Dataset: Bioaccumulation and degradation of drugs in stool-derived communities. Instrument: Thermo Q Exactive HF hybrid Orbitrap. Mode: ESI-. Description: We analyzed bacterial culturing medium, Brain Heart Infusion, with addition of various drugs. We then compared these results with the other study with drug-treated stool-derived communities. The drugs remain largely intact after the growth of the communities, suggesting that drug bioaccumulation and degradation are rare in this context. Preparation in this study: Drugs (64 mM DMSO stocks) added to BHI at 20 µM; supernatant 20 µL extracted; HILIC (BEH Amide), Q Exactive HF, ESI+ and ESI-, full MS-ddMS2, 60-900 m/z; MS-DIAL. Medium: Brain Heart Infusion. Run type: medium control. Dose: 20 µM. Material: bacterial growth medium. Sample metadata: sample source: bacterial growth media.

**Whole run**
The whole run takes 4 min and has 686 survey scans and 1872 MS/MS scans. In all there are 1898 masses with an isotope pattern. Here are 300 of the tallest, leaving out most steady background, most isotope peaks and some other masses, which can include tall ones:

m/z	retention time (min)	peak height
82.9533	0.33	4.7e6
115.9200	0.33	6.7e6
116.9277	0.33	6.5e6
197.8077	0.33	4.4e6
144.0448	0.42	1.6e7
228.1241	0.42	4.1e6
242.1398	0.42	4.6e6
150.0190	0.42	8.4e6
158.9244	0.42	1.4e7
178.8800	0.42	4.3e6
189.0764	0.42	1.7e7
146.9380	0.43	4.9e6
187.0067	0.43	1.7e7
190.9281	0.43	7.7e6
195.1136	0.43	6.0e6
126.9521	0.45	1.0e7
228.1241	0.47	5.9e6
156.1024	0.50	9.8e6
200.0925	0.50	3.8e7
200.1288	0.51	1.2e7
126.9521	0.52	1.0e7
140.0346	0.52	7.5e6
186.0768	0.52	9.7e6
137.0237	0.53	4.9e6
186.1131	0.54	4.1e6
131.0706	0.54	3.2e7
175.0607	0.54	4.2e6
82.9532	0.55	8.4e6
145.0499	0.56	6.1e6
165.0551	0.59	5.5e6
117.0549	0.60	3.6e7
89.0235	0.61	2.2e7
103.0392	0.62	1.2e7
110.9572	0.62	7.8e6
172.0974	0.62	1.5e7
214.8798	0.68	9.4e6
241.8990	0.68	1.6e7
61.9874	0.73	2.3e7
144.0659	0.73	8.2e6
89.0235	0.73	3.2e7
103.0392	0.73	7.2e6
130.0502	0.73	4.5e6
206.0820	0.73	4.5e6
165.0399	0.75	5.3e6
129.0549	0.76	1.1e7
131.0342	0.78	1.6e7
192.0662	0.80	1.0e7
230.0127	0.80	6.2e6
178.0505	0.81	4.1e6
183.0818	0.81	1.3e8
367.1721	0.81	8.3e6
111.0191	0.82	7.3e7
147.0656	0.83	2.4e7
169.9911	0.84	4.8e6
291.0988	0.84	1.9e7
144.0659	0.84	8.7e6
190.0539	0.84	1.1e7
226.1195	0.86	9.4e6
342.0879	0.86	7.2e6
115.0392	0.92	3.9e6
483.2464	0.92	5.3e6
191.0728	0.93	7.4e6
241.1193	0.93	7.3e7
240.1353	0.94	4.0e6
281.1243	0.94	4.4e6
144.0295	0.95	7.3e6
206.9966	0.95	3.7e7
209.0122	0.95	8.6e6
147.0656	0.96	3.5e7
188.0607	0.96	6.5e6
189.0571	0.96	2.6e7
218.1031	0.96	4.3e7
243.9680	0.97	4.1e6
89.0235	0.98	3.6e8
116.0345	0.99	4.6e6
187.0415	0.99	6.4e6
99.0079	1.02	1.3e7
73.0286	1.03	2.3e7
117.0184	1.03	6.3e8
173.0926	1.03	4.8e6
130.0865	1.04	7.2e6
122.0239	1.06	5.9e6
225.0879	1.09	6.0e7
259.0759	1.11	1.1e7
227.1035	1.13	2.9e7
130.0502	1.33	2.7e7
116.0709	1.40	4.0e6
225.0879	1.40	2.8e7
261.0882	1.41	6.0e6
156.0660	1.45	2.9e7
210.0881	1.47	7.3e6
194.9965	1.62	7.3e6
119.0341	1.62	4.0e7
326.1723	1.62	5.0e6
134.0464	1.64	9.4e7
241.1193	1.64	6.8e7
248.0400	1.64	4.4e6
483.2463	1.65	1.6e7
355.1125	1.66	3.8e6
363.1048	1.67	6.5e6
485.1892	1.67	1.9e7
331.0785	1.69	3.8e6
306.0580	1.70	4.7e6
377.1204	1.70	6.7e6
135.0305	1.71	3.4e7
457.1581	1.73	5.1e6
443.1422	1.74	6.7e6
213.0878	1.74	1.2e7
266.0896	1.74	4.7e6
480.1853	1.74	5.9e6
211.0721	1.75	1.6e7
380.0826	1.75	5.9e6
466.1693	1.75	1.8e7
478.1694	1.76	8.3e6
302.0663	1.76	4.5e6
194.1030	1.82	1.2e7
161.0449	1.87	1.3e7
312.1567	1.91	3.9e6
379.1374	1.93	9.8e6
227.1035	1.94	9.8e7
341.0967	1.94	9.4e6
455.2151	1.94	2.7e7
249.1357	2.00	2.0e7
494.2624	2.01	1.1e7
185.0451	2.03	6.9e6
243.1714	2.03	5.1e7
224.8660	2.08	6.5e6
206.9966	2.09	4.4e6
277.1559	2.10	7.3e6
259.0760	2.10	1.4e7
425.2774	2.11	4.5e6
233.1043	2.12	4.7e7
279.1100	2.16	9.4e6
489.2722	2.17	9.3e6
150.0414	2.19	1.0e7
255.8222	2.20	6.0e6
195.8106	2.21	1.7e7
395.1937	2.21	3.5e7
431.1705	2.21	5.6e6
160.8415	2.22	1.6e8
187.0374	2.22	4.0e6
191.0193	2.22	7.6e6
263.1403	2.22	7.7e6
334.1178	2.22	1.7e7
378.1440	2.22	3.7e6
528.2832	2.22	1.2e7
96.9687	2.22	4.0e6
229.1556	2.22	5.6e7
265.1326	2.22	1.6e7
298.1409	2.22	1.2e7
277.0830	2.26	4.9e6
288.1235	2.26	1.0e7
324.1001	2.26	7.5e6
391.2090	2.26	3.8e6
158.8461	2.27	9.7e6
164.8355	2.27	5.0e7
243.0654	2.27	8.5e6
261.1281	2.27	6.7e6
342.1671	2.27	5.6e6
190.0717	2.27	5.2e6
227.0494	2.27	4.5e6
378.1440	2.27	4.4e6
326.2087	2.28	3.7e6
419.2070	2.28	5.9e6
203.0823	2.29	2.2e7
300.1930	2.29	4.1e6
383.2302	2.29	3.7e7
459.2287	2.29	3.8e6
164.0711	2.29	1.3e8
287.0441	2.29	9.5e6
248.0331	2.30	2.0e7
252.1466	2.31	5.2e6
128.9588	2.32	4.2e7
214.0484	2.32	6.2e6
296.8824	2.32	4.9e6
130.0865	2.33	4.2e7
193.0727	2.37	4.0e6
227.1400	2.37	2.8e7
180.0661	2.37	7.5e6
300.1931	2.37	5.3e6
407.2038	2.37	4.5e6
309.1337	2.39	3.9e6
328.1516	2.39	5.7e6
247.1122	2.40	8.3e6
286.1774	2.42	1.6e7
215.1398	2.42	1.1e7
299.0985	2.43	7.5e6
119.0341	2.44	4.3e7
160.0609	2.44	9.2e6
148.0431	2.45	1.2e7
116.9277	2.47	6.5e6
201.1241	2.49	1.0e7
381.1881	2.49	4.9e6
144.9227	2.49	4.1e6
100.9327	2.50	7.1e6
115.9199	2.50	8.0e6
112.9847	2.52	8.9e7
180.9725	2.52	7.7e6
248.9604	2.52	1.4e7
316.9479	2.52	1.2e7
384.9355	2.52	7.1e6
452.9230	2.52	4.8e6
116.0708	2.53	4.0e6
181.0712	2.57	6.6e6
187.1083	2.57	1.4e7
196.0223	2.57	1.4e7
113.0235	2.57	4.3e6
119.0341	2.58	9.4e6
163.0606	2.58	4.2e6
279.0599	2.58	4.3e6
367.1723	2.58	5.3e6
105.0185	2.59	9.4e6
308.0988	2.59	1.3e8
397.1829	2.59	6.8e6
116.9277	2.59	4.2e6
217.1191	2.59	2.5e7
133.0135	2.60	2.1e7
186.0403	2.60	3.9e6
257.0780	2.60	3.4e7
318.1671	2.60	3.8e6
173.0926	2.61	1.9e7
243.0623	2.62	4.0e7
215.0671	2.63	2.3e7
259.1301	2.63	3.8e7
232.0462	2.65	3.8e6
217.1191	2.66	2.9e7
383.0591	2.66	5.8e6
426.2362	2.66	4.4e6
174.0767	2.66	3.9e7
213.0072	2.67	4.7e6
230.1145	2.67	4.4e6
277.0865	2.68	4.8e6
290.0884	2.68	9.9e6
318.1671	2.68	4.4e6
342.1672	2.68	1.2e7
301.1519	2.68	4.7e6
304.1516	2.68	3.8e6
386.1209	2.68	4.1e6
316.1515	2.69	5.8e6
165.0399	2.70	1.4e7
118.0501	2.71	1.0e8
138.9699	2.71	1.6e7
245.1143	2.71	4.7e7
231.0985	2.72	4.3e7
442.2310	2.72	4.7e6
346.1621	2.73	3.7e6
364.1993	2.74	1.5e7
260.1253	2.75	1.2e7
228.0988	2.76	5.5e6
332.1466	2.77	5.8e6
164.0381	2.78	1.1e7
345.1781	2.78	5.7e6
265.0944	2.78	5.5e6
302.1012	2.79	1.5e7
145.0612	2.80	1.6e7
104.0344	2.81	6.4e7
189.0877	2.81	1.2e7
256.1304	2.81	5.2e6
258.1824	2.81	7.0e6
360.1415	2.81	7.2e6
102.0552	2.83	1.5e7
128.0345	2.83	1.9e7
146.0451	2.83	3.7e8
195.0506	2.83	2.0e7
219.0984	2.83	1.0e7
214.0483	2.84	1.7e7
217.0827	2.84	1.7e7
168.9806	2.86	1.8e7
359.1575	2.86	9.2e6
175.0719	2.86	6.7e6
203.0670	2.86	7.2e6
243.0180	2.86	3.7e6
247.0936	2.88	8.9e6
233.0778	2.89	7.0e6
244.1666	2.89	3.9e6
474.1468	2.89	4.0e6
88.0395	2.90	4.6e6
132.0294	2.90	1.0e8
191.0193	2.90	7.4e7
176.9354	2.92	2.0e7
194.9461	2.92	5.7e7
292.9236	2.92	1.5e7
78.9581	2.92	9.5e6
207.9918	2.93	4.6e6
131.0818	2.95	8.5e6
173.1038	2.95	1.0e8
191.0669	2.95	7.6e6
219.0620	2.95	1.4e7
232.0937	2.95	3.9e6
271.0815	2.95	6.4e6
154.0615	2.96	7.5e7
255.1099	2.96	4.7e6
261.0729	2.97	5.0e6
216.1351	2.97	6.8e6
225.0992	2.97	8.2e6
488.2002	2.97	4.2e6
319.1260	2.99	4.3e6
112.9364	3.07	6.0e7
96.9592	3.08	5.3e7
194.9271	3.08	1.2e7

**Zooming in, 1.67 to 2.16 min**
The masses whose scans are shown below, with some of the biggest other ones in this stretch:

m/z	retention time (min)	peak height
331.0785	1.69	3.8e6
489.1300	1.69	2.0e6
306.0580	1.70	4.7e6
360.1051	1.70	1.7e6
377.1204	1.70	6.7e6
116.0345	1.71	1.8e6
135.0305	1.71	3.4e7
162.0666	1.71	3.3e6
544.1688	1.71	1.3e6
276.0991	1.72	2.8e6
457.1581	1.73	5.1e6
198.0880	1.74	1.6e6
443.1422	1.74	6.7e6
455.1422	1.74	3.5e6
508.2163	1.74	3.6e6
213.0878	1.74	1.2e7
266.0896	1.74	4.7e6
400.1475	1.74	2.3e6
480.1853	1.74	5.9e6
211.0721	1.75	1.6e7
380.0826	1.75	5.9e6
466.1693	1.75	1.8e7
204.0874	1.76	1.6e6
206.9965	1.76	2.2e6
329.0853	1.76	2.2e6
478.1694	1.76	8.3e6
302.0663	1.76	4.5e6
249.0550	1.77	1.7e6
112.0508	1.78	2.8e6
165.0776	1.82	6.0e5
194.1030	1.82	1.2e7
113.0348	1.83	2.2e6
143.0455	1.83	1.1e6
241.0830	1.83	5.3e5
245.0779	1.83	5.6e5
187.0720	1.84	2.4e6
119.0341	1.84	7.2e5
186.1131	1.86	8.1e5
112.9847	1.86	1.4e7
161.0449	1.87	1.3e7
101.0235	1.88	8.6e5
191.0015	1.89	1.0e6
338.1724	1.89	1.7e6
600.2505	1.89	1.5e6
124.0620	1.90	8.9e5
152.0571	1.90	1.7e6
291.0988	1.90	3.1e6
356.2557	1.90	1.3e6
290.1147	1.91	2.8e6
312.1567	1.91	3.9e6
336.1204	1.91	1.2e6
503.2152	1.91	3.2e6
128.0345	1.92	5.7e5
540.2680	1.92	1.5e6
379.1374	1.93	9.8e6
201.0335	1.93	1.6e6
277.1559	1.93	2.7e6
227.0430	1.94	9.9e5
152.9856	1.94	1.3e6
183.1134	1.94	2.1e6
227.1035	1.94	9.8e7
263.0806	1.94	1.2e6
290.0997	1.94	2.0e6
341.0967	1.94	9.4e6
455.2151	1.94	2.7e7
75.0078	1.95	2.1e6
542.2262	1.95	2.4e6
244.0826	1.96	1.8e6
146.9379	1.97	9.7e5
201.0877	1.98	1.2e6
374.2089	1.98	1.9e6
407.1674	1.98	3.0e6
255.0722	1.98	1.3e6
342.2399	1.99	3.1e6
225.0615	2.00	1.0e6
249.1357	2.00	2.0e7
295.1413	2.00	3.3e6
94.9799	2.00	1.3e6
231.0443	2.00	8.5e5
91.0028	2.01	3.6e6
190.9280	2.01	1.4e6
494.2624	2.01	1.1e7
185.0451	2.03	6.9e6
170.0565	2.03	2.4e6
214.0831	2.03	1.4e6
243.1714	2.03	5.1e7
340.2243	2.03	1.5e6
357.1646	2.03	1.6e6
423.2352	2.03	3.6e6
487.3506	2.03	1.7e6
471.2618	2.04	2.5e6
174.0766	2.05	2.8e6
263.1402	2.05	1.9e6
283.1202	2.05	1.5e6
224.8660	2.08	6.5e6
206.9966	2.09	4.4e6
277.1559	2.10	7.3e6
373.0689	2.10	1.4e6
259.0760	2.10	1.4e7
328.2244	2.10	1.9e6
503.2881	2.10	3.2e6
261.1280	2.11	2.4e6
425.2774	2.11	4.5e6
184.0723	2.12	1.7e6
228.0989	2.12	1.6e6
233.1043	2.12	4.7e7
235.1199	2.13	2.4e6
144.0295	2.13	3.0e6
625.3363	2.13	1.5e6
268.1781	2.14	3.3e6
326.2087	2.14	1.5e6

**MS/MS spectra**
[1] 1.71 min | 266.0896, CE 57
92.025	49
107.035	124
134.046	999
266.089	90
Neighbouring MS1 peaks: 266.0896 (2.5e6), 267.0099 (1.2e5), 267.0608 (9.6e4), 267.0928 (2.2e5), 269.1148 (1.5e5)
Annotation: [M-H]- of C10H13N5O4, probably Adenosine, Nc1ncnc2c1ncn2C1OC(CO)C(O)C1O. (p = 0.78).
Possible structures for C10H13N5O4 [M-H]- (probability): 0.78 Adenosine, Nc1ncnc2c1ncn2C1OC(CO)C(O)C1O | 0.22 other
Annotated peaks: m/z 266.089 C10H12N5O4- (precursor) | m/z 134.046 C5H4N5- deprotonated adenine | m/z 92.025 C4H2N3-

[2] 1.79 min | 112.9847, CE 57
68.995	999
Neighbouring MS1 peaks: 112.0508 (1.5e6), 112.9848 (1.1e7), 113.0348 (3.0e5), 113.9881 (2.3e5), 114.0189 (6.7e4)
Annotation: [M-H]- of C2HF3O2, probably Trifluoroacetic acid, O=C(O)C(F)(F)F. This scan alone may not settle the call. (p = 0.77).
Possible structures for C2HF3O2 [M-H]- (probability): 0.77 Trifluoroacetic acid, O=C(O)C(F)(F)F | 0.23 other
Annotated peaks: m/z 68.995 CF3- (loss of CO2)

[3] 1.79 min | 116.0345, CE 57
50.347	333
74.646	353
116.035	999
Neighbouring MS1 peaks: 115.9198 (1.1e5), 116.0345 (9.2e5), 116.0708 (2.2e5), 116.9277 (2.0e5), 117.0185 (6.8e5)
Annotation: The ion is C4H6NO3-. This scan alone may not settle the call.

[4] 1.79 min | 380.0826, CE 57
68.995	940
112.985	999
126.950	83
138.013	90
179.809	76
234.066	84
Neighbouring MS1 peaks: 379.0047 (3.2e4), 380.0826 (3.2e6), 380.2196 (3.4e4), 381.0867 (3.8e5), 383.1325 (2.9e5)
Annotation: Appears at about the same time as scan 1, and the two masses fit one molecule, C10H13N5O4, as [M-H]- there and [M+CF3COO]- here. [M+CF3COO]- of C10H13N5O4, probably Adenosine, Nc1ncnc2c1ncn2C1OC(CO)C(O)C1O. Another ion of the same compound would help confirm this. (p = 0.73).
Annotated peaks: m/z 112.985 C2F3O2- | m/z 68.995 CF3-

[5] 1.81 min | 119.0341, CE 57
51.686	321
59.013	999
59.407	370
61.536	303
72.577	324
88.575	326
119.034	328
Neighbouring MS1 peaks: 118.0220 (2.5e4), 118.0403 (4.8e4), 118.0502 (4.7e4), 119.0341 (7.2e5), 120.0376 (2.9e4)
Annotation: The ion is C4H7O4-. This scan alone may not settle the call. Some main peaks are unassigned, so the spectrum may be mixed.

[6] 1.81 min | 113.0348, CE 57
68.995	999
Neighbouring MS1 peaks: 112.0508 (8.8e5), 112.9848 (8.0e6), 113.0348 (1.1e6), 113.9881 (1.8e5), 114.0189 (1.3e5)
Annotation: The ion is C4H5N2O2-. Possibly formed in the source. Some main peaks are unassigned, so the spectrum may be mixed. The spectrum may be mixed.

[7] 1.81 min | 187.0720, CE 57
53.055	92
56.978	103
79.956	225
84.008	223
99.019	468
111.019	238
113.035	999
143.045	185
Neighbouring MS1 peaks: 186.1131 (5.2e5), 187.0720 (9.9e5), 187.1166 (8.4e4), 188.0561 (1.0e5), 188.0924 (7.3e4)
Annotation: The ion is C7H11N2O4-. (p = 1.00).
Annotated peaks: m/z 143.045 C5H7N2O3- (loss of C2H4O) | m/z 113.035 C4H5N2O2- (loss of C3H6O2) | m/z 111.019 C4H3N2O2- (loss of C3H8O2) | m/z 99.019 C3H3N2O2- (loss of C4H8O2) | m/z 84.008 C3H2NO2-

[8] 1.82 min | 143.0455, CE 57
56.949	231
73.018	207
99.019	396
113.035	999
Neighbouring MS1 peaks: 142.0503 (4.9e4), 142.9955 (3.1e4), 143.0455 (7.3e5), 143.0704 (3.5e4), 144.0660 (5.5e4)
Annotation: Elutes with scan 7, whose fragments include this mass, so it may be a piece formed before the scan. Without that clue: C5H7N2O3-; most likely C5H8N2O3 as [M-H]-. No structure assigned. (p = 0.78).
Possible structures for C5H8N2O3 [M-H]- (probability): 0.28 3-(hydroxymethyl)piperazine-2,5-dione, O=C1CNC(=O)C(CO)N1 | 0.03 5-(hydroxymethyl)-1-methylimidazolidine-2,4-dione, CN1C(=O)NC(=O)C1CO | 0.69 other
Annotated peaks: m/z 113.035 C4H5N2O2- (loss of CH2O) | m/z 99.019 C3H3N2O2- (loss of C2H4O)

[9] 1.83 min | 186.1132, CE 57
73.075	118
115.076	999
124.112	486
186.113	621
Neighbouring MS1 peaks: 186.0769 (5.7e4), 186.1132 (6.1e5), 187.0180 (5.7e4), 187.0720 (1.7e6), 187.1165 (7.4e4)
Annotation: C9H16NO3-; most likely C9H17NO3 as [M-H]-. No structure assigned. (p = 0.82).
Annotated peaks: m/z 186.113 C9H16NO3- (precursor) | m/z 124.112 C8H14N- (loss of CH2O3) | m/z 115.076 C6H11O2- (loss of C3H5NO)

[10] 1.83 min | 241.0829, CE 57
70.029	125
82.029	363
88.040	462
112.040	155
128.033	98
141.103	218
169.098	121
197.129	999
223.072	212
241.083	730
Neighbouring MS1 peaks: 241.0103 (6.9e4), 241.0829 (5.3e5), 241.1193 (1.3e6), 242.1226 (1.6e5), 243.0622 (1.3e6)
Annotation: Tentative composition C10H13N2O5-. This scan alone may not settle the call. (p = 0.74) The spectrum may be mixed.
Annotated peaks: m/z 241.083 C10H13N2O5- (precursor) | m/z 223.072 C10H11N2O4- (loss of H2O) | m/z 169.098 C8H13N2O2- (loss of C2O3) | m/z 141.103 C7H13N2O- (loss of C3O4) | m/z 128.033 C5H6NO3- | m/z 112.040 C5H6NO2- | m/z 88.040 C3H6NO2- | m/z 82.029 C4H4NO- | m/z 70.029 C3H4NO-

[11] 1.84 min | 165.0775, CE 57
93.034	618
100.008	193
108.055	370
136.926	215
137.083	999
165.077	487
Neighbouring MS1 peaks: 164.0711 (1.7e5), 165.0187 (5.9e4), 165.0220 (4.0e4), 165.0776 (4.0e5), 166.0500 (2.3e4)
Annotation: Tentative composition C7H9N4O-. (p = 0.62).
Possible structures for C7H10N4O [M-H]- (probability): 0.14 4-amino-5-formamidomethyl-2-methylpyrimidine, Cc1ncc(CNC=O)c(N)n1 | 0.86 other
Annotated peaks: m/z 165.077 C7H9N4O- (precursor) | m/z 137.083 C6H9N4- (loss of CO) | m/z 108.055 C5H6N3- (loss of C2H3NO)

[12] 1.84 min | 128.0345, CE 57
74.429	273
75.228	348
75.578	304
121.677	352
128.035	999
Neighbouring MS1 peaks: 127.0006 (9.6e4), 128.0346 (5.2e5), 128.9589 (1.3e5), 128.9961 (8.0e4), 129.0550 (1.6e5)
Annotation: The ion is C5H6NO3-. This scan alone may not settle the call. Some main peaks are unassigned, so the spectrum may be mixed.

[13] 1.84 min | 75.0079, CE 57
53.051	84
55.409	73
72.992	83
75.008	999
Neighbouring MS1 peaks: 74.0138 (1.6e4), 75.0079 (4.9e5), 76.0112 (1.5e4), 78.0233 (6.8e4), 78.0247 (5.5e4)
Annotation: The ion is C2H3O3-. This scan alone may not settle the call.

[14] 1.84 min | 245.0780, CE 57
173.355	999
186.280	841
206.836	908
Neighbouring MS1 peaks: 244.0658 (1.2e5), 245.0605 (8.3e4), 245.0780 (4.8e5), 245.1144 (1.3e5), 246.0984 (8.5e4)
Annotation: The ion is C9H13N2O6-. This scan alone may not settle the call. Some main peaks are unassigned, so the spectrum may be mixed.

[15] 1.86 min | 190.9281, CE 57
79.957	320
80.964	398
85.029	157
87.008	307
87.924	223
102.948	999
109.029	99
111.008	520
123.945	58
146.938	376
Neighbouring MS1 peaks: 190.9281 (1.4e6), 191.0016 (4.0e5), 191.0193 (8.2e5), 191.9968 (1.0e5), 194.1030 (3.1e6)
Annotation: Reads as inorganic or metal-containing ion. (p = 0.80)

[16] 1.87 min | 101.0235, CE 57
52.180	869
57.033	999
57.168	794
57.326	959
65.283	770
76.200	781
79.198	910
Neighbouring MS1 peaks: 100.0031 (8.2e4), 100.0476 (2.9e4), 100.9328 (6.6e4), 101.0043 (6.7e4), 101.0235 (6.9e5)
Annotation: The ion is C4H5O3-. This scan alone may not settle the call. Some main peaks are unassigned, so the spectrum may be mixed.

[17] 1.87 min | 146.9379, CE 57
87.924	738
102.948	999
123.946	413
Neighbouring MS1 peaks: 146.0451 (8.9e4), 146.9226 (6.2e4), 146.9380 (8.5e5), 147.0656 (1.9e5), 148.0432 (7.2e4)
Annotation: Likely iron adduct ion: FeC2H3O4-. (p = 0.96)

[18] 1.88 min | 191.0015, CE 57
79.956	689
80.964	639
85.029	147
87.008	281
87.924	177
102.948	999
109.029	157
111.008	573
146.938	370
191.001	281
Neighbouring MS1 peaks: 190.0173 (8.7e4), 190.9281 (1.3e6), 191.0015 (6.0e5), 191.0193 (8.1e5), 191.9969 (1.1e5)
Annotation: Tentative composition C6H7O5S-. (p = 0.80) The spectrum may be mixed.
Annotated peaks: m/z 191.001 C6H7O5S- (precursor) | m/z 111.008 C5H3O3- (loss of CH4O2S) | m/z 109.029 C6H5O2- (loss of H2O3S) | m/z 87.008 C3H3O3- | m/z 85.029 C4H5O2- | m/z 80.964 HO3S-

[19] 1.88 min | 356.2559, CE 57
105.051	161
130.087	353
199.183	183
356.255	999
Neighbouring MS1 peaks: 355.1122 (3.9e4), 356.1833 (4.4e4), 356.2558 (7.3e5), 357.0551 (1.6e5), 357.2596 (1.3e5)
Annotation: Tentatively Ile-Ile-Leu, CCC(C)C(N)C(=O)NC(C(=O)NC(CC(C)C)C(=O)O)C(C)CC or a related isomer (C18H35N3O4, [M-H]-). This scan alone may not settle the call. (p = 0.50).
Annotated peaks: m/z 356.255 C18H34N3O4- (precursor) | m/z 130.087 C6H12NO2-

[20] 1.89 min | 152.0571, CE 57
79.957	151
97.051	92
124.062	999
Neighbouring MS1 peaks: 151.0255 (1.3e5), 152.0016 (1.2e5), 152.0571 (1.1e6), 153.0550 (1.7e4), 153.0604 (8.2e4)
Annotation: Tentative composition C5H6N5O-. (p = 0.60)

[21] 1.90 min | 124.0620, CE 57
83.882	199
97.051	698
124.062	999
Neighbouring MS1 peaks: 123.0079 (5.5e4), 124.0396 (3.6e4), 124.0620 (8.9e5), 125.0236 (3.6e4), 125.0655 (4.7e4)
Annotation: Elutes with scan 20, which has this ion among its fragments, so it may be a piece formed before the scan. Going by this scan only: Tentative composition C4H6N5-. This scan alone may not settle the call. (p = 0.84)

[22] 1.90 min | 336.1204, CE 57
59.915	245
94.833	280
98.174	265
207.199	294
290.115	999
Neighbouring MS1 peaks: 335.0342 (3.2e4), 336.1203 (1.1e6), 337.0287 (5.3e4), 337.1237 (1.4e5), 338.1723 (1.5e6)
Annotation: Tentative composition C15H18N3O6-. This scan alone may not settle the call. Some main peaks are unassigned, so the spectrum may be mixed.

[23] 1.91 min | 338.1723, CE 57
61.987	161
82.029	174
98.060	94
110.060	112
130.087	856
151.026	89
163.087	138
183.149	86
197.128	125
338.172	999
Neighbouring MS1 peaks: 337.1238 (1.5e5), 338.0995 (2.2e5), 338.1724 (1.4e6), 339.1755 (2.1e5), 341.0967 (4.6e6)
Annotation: The ion is C16H24N3O5-. (p = 0.94).
Annotated peaks: m/z 338.172 C16H24N3O5- (precursor) | m/z 197.128 C10H17N2O2- | m/z 183.149 C10H19N2O- | m/z 163.087 C9H11N2O- | m/z 130.087 C6H12NO2- | m/z 110.060 C6H8NO- | m/z 98.060 C5H8NO- | m/z 82.029 C4H4NO-

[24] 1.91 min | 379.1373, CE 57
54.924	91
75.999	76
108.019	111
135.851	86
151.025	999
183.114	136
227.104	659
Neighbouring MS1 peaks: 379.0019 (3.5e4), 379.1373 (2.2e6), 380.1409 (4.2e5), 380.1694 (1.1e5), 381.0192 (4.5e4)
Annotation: No confident match or formula.

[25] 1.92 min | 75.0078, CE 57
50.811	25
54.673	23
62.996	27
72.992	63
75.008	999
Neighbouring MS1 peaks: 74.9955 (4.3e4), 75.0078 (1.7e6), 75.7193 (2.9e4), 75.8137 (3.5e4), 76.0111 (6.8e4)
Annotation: The ion is C2H3O3-. This scan alone may not settle the call.

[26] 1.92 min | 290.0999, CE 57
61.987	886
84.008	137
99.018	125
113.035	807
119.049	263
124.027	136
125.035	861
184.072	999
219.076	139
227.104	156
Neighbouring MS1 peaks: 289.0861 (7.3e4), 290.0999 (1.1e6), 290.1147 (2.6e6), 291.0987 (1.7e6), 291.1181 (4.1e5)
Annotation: Candidate ion formulas, none certain: C10H16N3O7- 0.26. The spectrum may be mixed.

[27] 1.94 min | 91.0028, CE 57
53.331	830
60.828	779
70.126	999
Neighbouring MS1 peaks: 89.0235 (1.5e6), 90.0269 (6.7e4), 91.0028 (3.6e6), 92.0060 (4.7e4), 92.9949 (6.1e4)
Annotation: Reads as inorganic or metal-containing ion. This scan alone may not settle the call. (p = 0.78)

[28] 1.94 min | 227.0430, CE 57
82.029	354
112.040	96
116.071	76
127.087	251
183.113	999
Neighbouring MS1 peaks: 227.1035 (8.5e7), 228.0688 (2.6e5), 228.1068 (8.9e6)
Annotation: Tentative composition C7H7N4O5-. Another ion of the same compound would help confirm this. The spectrum may be mixed.

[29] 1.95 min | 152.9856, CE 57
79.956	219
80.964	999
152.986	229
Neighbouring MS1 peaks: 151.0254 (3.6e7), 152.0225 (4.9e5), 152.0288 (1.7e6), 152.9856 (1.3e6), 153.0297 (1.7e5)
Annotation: Tentatively 3-Sulfopropanoic acid, O=C(O)CCS(=O)(=O)O (C3H6O5S, [M-H]-). (p = 0.58).
Possible structures for C3H6O5S [M-H]- (probability): 0.58 3-Sulfopropanoic acid, O=C(O)CCS(=O)(=O)O | 0.05 3-hydroxy-2-oxopropane-1-sulfonic acid, O=C(CO)CS(=O)(=O)O | 0.37 other
Annotated peaks: m/z 152.986 C3H5O5S- (precursor) | m/z 80.964 HO3S- (loss of C3H4O2)

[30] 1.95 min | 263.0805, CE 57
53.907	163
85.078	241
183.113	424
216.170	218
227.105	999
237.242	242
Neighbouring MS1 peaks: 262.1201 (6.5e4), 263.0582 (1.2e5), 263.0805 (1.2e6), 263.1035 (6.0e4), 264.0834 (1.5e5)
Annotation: The ion is C10H16ClN2O4-. Another ion of the same compound would help confirm this.

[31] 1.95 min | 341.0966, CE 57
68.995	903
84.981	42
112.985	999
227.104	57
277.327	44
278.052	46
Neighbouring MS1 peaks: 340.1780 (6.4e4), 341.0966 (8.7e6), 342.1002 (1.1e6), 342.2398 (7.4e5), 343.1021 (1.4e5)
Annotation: Elutes with scan 30, and together they fit one molecule, C10H16N2O4, as [M+Cl]- there and [M+CF3COO]- here. Tentatively Pyroglutamylvaline, CC(C)C(NC(=O)C1CCC(=O)N1)C(=O)O or a related isomer (C10H16N2O4, [M+CF3COO]-). (p = 0.57). Class: Carboxylic acids and derivatives. Another ion of the same compound would help confirm this.
Annotated peaks: m/z 112.985 C2F3O2- | m/z 68.995 CF3-

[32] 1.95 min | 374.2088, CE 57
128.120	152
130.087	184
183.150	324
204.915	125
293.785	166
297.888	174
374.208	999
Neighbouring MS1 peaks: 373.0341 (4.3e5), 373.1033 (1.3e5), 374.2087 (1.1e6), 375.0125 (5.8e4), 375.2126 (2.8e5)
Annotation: C20H28N3O4-; most likely C20H29N3O4 as [M-H]-. No structure assigned. (p = 0.74).
Possible structures for C20H29N3O4 [M-H]- (probability): 0.46 Phe-Pro-Ile, CCC(C)C(NC(=O)C1CCCN1C(=O)C(N)Cc1ccccc1)C(=O)O | 0.54 other
Annotated peaks: m/z 374.208 C20H28N3O4- (precursor) | m/z 183.150 C10H19N2O- | m/z 130.087 C6H12NO2-

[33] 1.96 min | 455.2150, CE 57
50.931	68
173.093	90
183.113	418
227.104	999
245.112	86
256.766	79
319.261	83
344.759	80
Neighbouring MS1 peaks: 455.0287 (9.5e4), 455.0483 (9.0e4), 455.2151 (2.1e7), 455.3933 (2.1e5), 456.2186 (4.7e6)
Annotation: Appears at about the same time as scan 31, and together they fit one molecule, C10H16N2O4, as [M+CF3COO]- there and [2M-H]- here. So this ion is probably C20H31N4O8-.
Annotated peaks: m/z 245.112 C10H17N2O5- | m/z 227.104 C10H15N2O4- | m/z 183.113 C9H15N2O2- | m/z 173.093 C7H13N2O3-

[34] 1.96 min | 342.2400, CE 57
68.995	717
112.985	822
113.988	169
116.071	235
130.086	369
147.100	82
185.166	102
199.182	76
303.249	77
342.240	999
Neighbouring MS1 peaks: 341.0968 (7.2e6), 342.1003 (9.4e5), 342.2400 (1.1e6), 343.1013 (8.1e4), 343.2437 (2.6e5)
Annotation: C17H32N3O4-; most likely C17H33N3O4 as [M-H]-. No structure assigned. Some main peaks are unassigned, so the spectrum may be mixed.

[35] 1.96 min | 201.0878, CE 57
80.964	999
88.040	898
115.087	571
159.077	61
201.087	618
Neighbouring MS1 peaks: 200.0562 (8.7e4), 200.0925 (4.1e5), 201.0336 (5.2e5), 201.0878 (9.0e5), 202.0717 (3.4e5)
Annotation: The ion is C8H13N2O4-. (p = 1.00).
Annotated peaks: m/z 201.087 C8H13N2O4- (precursor) | m/z 159.077 C6H11N2O3- (loss of C2H2O) | m/z 115.087 C5H11N2O- (loss of C3H2O3) | m/z 88.040 C3H6NO2-

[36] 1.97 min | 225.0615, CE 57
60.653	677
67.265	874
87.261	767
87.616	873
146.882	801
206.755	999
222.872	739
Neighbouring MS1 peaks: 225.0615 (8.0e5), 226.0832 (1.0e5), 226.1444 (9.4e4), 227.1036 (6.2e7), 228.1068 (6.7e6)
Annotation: Tentative composition C7H13O8-. Some main peaks are unassigned, so the spectrum may be mixed.

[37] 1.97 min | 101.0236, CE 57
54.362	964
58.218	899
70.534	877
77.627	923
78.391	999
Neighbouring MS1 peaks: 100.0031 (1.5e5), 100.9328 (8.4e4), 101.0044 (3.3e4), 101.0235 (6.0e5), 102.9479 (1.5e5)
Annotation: Tentative composition C4H5O3-. This scan alone may not settle the call. Some main peaks are unassigned, so the spectrum may be mixed.

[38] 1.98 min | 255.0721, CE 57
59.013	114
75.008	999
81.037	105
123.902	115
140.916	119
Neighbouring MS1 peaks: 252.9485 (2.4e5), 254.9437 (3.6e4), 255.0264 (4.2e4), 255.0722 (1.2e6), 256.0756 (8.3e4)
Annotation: Tentative composition C8H15O9-. (p = 0.80).
Possible structures for C8H16O9 [M-H]- (probability): 0.06 2-[(2R,3S,4R,5R)-1,2,3,4,5,6-hexahydroxyhexoxy]acetic acid, O=C(O)COC(O)C(O)C(O)C(O)C(O)CO | 0.03 2,3,4,5,6,7,8-heptahydroxyoctanoic acid, O=C(O)C(O)C(O)C(O)C(O)C(O)C(O)CO | 0.03 O=C(CO)OC(O)C(O)C(O)C(O)C(O)CO | 0.88 other
Annotated peaks: m/z 75.008 C2H3O3- | m/z 59.013 C2H3O2-

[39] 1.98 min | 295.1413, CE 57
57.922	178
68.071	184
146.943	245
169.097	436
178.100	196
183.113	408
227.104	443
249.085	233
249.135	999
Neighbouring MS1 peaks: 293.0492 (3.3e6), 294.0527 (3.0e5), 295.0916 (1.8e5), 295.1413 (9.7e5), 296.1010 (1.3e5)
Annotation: Tentative composition C13H19N4O4-. (p = 0.52).
Annotated peaks: m/z 249.135 C12H17N4O2- (loss of CH2O2) | m/z 249.085 C12H13N2O4- (loss of CH6N2) | m/z 227.104 C10H15N2O4- (loss of C3H4N2) | m/z 183.113 C9H15N2O2- | m/z 169.097 C8H13N2O2-

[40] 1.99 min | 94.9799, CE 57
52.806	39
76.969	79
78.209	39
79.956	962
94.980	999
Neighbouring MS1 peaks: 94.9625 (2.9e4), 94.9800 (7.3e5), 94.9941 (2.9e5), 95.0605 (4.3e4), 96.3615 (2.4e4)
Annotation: [M-H]- of CH4O3S, probably Methanesulfonic acid, CS(=O)(=O)O. This scan alone may not settle the call. (p = 0.76).
Possible structures for CH4O3S [M-H]- (probability): 0.76 Methanesulfonic acid, CS(=O)(=O)O | 0.24 other
Annotated peaks: m/z 94.980 CH3O3S- (precursor) | m/z 76.969 CHO2S- (loss of H2O)

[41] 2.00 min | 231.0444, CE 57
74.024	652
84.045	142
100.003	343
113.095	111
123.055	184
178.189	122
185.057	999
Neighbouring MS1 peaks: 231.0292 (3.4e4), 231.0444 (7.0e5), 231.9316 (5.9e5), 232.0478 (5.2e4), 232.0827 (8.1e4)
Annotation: C8H11N2O4S-; most likely C8H12N2O4S as [M-H]-. No structure assigned. (p = 0.97). Class: Carboxylic acids and derivatives.
Annotated peaks: m/z 185.057 C7H9N2O4- (loss of CH2S) | m/z 123.055 C6H7N2O- | m/z 100.003 C3H2NO3- | m/z 84.045 C4H6NO- | m/z 74.024 C2H4NO2-

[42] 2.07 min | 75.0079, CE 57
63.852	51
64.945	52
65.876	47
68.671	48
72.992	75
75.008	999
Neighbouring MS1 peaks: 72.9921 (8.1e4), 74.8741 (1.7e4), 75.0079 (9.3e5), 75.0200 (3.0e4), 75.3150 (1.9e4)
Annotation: The ion is C2H3O3-. This scan alone may not settle the call.

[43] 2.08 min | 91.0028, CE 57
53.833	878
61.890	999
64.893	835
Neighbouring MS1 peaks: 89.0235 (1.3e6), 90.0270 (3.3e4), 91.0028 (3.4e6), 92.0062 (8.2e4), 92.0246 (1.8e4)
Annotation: Reads as inorganic or metal-containing ion. This scan alone may not settle the call. (p = 0.78)

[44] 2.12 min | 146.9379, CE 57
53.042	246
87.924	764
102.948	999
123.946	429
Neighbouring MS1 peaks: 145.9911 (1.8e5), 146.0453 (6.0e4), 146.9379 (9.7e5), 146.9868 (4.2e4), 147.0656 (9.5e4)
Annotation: Likely iron adduct ion: FeC2H3O4-. (p = 0.96)

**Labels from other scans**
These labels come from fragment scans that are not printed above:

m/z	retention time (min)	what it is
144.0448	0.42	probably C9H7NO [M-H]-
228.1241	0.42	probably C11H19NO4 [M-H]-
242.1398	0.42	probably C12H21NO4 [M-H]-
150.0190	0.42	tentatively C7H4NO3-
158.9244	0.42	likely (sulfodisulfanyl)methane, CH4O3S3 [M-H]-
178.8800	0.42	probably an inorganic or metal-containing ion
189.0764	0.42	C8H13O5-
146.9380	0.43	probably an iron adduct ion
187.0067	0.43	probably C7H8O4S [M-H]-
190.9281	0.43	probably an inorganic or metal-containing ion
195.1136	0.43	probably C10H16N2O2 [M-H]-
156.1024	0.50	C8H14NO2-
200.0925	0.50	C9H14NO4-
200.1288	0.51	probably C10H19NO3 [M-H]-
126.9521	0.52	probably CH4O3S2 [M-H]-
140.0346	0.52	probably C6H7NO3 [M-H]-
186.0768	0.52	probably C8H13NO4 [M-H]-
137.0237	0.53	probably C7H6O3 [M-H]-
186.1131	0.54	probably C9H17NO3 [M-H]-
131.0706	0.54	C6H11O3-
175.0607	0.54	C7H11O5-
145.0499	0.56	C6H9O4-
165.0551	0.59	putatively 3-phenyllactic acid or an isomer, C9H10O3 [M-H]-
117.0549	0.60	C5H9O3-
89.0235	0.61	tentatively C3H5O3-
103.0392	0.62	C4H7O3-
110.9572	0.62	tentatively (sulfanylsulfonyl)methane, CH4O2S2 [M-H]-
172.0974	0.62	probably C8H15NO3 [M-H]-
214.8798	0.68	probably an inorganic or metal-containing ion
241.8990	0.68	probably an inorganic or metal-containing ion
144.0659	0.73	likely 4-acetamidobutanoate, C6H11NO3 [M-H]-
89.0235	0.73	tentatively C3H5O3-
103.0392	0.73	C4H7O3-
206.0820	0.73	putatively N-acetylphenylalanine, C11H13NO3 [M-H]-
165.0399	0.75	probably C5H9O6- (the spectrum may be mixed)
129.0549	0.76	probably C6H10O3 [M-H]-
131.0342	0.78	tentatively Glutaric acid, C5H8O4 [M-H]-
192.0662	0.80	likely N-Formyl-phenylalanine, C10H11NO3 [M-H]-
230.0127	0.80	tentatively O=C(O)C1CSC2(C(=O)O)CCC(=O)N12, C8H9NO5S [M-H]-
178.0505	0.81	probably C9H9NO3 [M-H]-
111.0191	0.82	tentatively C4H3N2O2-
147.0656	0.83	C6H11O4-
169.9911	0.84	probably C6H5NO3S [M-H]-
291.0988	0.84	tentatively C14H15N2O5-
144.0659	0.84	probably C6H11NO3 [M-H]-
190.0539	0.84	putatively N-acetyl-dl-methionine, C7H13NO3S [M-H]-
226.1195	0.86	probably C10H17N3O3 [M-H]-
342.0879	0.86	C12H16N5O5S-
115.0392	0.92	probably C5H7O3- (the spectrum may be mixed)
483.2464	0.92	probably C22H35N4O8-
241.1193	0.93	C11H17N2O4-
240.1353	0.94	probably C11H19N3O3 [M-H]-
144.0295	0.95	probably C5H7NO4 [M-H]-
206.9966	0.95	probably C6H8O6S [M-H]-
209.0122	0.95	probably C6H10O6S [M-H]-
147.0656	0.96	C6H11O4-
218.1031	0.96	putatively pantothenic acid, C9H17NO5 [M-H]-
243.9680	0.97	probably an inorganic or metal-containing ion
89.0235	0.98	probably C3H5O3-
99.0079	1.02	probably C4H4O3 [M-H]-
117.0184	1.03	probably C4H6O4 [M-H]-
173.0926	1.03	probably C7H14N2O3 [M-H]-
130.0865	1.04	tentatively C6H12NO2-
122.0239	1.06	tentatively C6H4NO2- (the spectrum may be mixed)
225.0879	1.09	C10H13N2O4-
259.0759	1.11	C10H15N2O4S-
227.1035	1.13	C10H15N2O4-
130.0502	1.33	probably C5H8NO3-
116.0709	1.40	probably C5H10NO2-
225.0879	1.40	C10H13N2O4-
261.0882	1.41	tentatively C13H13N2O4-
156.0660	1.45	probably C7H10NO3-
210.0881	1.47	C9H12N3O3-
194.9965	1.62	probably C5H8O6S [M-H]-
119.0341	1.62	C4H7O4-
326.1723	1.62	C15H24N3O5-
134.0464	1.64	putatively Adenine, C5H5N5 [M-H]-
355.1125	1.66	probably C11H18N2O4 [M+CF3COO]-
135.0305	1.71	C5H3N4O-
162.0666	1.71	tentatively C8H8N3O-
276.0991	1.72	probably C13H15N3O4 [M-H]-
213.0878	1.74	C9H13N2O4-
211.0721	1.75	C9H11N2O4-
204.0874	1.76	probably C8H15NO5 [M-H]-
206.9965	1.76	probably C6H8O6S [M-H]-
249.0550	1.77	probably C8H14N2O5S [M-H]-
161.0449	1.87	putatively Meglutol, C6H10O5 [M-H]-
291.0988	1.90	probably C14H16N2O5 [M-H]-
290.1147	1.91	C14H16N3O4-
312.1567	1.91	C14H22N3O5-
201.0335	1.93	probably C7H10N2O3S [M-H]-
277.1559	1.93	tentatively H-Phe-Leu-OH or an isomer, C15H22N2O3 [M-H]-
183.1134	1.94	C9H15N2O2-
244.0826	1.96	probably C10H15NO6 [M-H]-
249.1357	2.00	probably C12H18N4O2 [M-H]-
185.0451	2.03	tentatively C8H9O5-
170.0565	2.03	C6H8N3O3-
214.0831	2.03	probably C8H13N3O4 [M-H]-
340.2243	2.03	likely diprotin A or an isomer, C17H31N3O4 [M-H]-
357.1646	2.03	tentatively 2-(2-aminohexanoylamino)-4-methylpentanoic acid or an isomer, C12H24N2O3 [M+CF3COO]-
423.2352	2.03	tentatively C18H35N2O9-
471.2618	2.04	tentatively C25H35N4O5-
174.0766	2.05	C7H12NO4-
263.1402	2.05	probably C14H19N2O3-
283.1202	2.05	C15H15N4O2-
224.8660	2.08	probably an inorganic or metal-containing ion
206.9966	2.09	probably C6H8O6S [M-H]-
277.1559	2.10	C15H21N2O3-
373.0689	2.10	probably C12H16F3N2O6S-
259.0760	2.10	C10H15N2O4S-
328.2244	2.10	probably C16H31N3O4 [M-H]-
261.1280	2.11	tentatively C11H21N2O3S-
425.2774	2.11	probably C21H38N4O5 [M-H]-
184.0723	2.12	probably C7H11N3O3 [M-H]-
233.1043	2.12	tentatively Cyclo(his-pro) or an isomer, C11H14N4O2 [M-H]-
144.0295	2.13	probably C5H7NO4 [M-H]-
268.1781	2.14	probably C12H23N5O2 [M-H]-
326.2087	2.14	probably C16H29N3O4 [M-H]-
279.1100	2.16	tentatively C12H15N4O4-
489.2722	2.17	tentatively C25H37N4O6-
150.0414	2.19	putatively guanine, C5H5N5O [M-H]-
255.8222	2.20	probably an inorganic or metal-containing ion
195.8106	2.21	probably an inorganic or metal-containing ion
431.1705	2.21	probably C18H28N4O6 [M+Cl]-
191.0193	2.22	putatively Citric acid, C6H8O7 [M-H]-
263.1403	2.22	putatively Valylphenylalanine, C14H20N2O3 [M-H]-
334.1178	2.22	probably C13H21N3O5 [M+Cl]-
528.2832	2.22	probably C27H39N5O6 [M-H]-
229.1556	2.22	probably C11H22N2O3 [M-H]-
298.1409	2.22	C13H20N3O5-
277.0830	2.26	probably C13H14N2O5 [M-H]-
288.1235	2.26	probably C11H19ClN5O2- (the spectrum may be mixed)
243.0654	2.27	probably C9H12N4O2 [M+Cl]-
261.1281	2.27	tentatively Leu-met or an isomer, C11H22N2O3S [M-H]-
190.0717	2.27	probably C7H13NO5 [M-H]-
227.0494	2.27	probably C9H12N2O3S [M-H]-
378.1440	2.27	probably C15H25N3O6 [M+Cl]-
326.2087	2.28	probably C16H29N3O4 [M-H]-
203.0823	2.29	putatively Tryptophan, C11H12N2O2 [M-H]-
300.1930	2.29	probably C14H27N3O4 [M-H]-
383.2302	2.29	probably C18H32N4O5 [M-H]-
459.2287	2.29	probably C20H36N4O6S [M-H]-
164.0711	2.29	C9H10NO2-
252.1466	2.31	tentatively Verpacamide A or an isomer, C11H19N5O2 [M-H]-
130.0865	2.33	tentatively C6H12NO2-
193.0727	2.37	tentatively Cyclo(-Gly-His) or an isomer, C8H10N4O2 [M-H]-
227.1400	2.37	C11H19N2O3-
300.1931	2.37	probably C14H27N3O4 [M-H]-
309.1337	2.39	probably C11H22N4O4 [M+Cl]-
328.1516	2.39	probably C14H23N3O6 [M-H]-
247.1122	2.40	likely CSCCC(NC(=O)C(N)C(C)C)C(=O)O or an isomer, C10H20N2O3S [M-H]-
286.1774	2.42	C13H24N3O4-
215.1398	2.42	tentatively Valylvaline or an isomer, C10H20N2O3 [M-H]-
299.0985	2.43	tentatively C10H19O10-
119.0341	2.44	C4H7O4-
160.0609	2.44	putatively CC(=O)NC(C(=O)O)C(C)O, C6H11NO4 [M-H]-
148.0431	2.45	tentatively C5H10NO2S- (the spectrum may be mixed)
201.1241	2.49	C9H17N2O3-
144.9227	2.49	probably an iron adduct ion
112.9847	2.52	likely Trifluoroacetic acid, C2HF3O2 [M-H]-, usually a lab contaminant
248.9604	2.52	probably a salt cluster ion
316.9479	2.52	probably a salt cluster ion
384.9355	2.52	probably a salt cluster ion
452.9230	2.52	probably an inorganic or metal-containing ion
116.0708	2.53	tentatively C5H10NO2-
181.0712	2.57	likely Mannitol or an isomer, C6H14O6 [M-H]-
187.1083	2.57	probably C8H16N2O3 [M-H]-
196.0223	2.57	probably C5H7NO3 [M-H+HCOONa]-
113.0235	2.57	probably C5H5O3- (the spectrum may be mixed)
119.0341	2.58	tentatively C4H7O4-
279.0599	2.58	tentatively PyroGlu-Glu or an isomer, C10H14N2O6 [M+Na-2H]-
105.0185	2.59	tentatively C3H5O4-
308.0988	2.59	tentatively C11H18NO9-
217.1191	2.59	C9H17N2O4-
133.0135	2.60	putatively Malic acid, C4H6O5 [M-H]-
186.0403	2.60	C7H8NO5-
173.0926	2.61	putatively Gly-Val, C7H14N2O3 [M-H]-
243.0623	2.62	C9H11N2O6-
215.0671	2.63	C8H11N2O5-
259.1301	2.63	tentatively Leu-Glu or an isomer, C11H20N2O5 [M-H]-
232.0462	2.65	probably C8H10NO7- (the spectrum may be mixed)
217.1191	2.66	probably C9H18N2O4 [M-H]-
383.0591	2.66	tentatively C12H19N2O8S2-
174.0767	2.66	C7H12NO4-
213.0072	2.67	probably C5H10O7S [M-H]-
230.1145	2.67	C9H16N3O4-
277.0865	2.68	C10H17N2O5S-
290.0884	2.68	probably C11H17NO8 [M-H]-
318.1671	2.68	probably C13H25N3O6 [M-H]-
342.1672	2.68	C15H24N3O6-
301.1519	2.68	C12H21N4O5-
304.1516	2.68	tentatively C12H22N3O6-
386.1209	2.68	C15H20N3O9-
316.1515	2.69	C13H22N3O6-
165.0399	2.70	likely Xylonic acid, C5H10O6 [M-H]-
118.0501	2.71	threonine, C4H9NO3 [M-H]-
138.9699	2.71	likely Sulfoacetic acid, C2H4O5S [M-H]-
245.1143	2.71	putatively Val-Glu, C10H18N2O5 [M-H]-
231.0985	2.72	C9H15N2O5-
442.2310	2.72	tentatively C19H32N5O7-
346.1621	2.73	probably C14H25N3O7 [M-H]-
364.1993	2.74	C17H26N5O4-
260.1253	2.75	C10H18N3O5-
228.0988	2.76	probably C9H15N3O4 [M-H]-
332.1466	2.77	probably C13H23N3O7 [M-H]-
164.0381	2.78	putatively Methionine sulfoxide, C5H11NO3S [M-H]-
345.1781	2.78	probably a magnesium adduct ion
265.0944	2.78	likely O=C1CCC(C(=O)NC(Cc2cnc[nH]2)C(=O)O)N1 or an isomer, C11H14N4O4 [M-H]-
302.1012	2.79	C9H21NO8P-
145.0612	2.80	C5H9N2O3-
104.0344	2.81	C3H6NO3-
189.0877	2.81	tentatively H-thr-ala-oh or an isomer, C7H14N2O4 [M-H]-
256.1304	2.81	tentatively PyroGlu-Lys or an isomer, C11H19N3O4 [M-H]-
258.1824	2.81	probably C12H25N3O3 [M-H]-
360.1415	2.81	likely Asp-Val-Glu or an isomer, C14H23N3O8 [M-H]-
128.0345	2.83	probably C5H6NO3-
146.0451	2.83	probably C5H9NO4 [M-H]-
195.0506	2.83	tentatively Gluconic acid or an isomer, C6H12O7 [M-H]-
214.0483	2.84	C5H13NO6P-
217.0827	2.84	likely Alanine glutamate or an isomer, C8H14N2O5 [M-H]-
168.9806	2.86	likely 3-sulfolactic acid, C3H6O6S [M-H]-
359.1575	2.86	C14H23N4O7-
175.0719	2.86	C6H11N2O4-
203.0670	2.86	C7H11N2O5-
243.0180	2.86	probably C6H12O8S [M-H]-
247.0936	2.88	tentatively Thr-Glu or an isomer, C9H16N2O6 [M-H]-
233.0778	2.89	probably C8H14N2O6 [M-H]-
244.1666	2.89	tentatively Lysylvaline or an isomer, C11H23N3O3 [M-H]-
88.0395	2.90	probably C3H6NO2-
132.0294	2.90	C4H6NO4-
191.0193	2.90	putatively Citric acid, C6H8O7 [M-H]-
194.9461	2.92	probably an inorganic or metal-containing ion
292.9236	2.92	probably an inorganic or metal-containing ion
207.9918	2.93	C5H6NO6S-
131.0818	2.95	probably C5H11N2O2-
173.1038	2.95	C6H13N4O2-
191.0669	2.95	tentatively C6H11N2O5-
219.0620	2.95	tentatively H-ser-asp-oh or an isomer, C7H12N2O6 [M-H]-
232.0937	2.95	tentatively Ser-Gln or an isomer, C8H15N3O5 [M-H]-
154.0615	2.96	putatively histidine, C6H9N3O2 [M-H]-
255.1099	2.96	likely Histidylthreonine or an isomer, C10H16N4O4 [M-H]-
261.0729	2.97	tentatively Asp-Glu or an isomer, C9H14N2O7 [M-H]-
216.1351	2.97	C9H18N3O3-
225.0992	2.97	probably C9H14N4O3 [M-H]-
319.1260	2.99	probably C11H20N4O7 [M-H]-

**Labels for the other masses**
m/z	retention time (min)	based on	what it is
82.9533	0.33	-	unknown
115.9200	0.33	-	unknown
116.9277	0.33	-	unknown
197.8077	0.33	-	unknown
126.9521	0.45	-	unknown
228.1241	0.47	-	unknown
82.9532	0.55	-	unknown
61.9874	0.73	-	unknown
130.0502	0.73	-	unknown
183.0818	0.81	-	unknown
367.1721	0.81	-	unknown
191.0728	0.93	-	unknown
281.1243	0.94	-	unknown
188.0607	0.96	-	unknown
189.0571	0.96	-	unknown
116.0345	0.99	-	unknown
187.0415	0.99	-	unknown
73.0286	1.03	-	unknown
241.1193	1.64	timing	probably [M-H]- of the molecule that gives 355.1125 (C11H18N2O4)
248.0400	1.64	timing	probably [M+CF3COO]- of the molecule that gives 134.0464 (putatively Adenine)
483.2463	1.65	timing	probably [2M-H]- of the molecule that gives 355.1125 (C11H18N2O4)
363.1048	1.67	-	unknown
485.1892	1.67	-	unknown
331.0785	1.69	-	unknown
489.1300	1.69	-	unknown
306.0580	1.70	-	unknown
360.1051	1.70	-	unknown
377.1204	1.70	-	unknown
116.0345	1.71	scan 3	probably C4H6NO3-
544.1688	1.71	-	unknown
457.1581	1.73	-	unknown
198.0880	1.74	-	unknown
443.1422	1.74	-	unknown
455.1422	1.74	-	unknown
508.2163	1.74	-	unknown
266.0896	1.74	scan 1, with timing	probably [M-H]- of the molecule that gives 380.0826 (likely Adenosine)
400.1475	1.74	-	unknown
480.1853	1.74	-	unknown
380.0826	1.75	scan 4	likely Adenosine, C10H13N5O4 [M+CF3COO]-
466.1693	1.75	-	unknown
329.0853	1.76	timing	probably [M+NO3]- of the molecule that gives 380.0826 (likely Adenosine)
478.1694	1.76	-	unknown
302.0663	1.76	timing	probably [M+Cl]- of the molecule that gives 380.0826 (likely Adenosine)
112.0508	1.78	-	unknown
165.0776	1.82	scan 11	tentatively C7H9N4O-
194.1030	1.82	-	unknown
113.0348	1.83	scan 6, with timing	C4H5N2O2-, probably an in-source fragment of the molecule that gives 187.0720 (C7H11N2O4-)
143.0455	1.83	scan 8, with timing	C5H7N2O3-, probably an in-source fragment of the molecule that gives 187.0720 (C7H11N2O4-)
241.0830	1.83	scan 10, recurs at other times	tentatively C10H13N2O5- (the spectrum may be mixed) (perhaps background, or a peak's tail)
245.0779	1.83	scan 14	probably C9H13N2O6- (the spectrum may be mixed)
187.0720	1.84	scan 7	C7H11N2O4-
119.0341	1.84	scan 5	probably C4H7O4- (the spectrum may be mixed)
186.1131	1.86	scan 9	probably C9H17NO3 [M-H]-
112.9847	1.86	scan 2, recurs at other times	likely Trifluoroacetic acid, C2HF3O2 [M-H]-, usually a lab contaminant (perhaps background, or a peak's tail)
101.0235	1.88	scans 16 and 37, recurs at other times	probably C4H5O3- (the spectrum may be mixed) (perhaps background, or a peak's tail)
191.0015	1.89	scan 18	tentatively C6H7O5S- (the spectrum may be mixed)
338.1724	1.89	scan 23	C16H24N3O5-
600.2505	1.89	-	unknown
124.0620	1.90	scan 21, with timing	C4H6N5-, probably an in-source fragment of the molecule that gives 152.0571 (tentatively C5H6N5O-)
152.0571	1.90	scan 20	tentatively C5H6N5O-
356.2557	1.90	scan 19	tentatively Ile-Ile-Leu or an isomer, C18H35N3O4 [M-H]-
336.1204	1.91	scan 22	tentatively C15H18N3O6- (the spectrum may be mixed)
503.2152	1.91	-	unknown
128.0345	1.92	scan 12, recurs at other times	probably C5H6NO3- (the spectrum may be mixed) (perhaps background, or a peak's tail)
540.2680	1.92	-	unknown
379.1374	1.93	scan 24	unknown
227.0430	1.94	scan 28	tentatively C7H7N4O5- (the spectrum may be mixed)
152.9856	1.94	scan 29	tentatively 3-Sulfopropanoic acid, C3H6O5S [M-H]-
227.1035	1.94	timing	probably [M-H]- of the molecule that gives 341.0967 (tentatively Pyroglutamylvaline or an isomer)
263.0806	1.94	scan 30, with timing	probably [M+Cl]- of the molecule that gives 341.0967 (tentatively Pyroglutamylvaline or an isomer)
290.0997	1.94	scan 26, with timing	probably [M+NO3]- of the molecule that gives 341.0967 (tentatively Pyroglutamylvaline or an isomer)
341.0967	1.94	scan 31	tentatively Pyroglutamylvaline or an isomer, C10H16N2O4 [M+CF3COO]-
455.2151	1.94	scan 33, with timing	probably [2M-H]- of the molecule that gives 341.0967 (tentatively Pyroglutamylvaline or an isomer)
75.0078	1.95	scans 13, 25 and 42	probably C2H3O3-
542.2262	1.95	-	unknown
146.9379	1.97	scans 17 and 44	probably an iron adduct ion
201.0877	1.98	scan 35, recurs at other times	C8H13N2O4- (perhaps background, or a peak's tail)
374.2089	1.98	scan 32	probably C20H29N3O4 [M-H]-
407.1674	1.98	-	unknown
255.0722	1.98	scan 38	tentatively C8H15O9-
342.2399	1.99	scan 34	probably C17H33N3O4 [M-H]- (the spectrum may be mixed)
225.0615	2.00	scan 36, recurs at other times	tentatively C7H13O8- (the spectrum may be mixed) (perhaps background, or a peak's tail)
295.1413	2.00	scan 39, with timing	probably [M+HCOO]- of the molecule that gives 249.1357 (C12H18N4O2)
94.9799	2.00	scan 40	likely Methanesulfonic acid, CH4O3S [M-H]-, usually a lab contaminant
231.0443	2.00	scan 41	probably C8H12N2O4S [M-H]-
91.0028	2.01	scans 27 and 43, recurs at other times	probably an inorganic or metal-containing ion (perhaps background, or a peak's tail)
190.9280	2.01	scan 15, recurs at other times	probably an inorganic or metal-containing ion (perhaps background, or a peak's tail)
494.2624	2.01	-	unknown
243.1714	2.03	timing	probably [M-H]- of the molecule that gives 357.1646 (C12H24N2O3)
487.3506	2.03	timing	probably [2M-H]- of the molecule that gives 357.1646 (C12H24N2O3)
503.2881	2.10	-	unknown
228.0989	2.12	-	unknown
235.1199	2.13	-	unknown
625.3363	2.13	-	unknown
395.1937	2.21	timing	probably [M-H]- of the molecule that gives 431.1705 (C18H28N4O6)
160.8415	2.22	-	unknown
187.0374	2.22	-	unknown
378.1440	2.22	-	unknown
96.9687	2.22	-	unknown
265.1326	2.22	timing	probably [M+Cl]- of the molecule that gives 229.1556 (C11H22N2O3)
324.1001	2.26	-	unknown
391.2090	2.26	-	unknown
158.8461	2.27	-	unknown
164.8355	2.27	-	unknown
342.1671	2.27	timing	probably [M-H]- of the molecule that gives 378.1440 (C15H25N3O6)
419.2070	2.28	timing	probably [M+Cl]- of the molecule that gives 383.2302 (C18H32N4O5)
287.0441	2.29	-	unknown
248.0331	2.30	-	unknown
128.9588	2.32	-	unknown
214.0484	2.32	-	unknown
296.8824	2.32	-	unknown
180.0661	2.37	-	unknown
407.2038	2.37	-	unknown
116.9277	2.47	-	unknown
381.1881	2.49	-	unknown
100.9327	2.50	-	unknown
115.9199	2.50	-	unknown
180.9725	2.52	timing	probably [M-H+HCOONa]- of the molecule that gives 112.9847 (likely Trifluoroacetic acid), usually a lab contaminant
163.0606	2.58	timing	probably [M-H-H2O]- of the molecule that gives 181.0712 (likely Mannitol or an isomer)
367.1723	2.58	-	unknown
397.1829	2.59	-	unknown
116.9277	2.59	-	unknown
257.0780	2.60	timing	probably [M-H]- of the molecule that gives 279.0599 (tentatively PyroGlu-Glu or an isomer)
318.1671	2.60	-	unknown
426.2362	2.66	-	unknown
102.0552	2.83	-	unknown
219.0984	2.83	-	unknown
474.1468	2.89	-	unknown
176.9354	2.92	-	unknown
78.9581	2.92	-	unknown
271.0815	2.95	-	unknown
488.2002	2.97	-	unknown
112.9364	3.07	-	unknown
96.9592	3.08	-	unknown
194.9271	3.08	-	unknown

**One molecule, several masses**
- At 1.64 min, 2 masses probably come from one molecule, putatively Adenine (C5H5N5): 134.0464 [M-H]- and 248.0400 [M+CF3COO]-.
- At 1.66 min, 3 masses probably come from one molecule, C11H18N2O4: 355.1125 [M+CF3COO]-, 241.1193 [M-H]- and 483.2463 [2M-H]-.
- At 1.75 min, 4 masses probably come from one molecule, likely Adenosine (C10H13N5O4): 380.0826 [M+CF3COO]-, 266.0896 [M-H]-, 302.0663 [M+Cl]- and 329.0853 [M+NO3]-.
- At 1.94 min, 5 masses probably come from one molecule, tentatively Pyroglutamylvaline or an isomer (C10H16N2O4): 341.0967 [M+CF3COO]-, 227.1035 [M-H]-, 263.0806 [M+Cl]-, 290.0997 [M+NO3]- and 455.2151 [2M-H]-.
- At 2.00 min, 2 masses probably come from one molecule, C12H18N4O2: 249.1357 [M-H]- and 295.1413 [M+HCOO]-.
- At 2.03 min, 3 masses probably come from one molecule, tentatively 2-(2-aminohexanoylamino)-4-methylpentanoic acid or an isomer (C12H24N2O3): 357.1646 [M+CF3COO]-, 243.1714 [M-H]- and 487.3506 [2M-H]-.
- At 2.21 min, 2 masses probably come from one molecule, C18H28N4O6: 431.1705 [M+Cl]- and 395.1937 [M-H]-.
- At 2.22 min, 2 masses probably come from one molecule, C11H22N2O3: 229.1556 [M-H]- and 265.1326 [M+Cl]-.
- At 2.27 min, 2 masses probably come from one molecule, C15H25N3O6: 378.1440 [M+Cl]- and 342.1671 [M-H]-.
- At 2.29 min, 2 masses probably come from one molecule, C18H32N4O5: 383.2302 [M-H]- and 419.2070 [M+Cl]-.
- At 2.52 min, 2 masses probably come from one molecule, likely Trifluoroacetic acid (C2HF3O2), usually a lab contaminant: 112.9847 [M-H]- and 180.9725 [M-H+HCOONa]-.
- At 2.57 min, 2 masses probably come from one molecule, likely Mannitol or an isomer (C6H14O6): 181.0712 [M-H]- and 163.0606 [M-H-H2O]-.
- At 2.58 min, 2 masses probably come from one molecule, tentatively PyroGlu-Glu or an isomer (C10H14N2O6): 279.0599 [M+Na-2H]- and 257.0780 [M-H]-.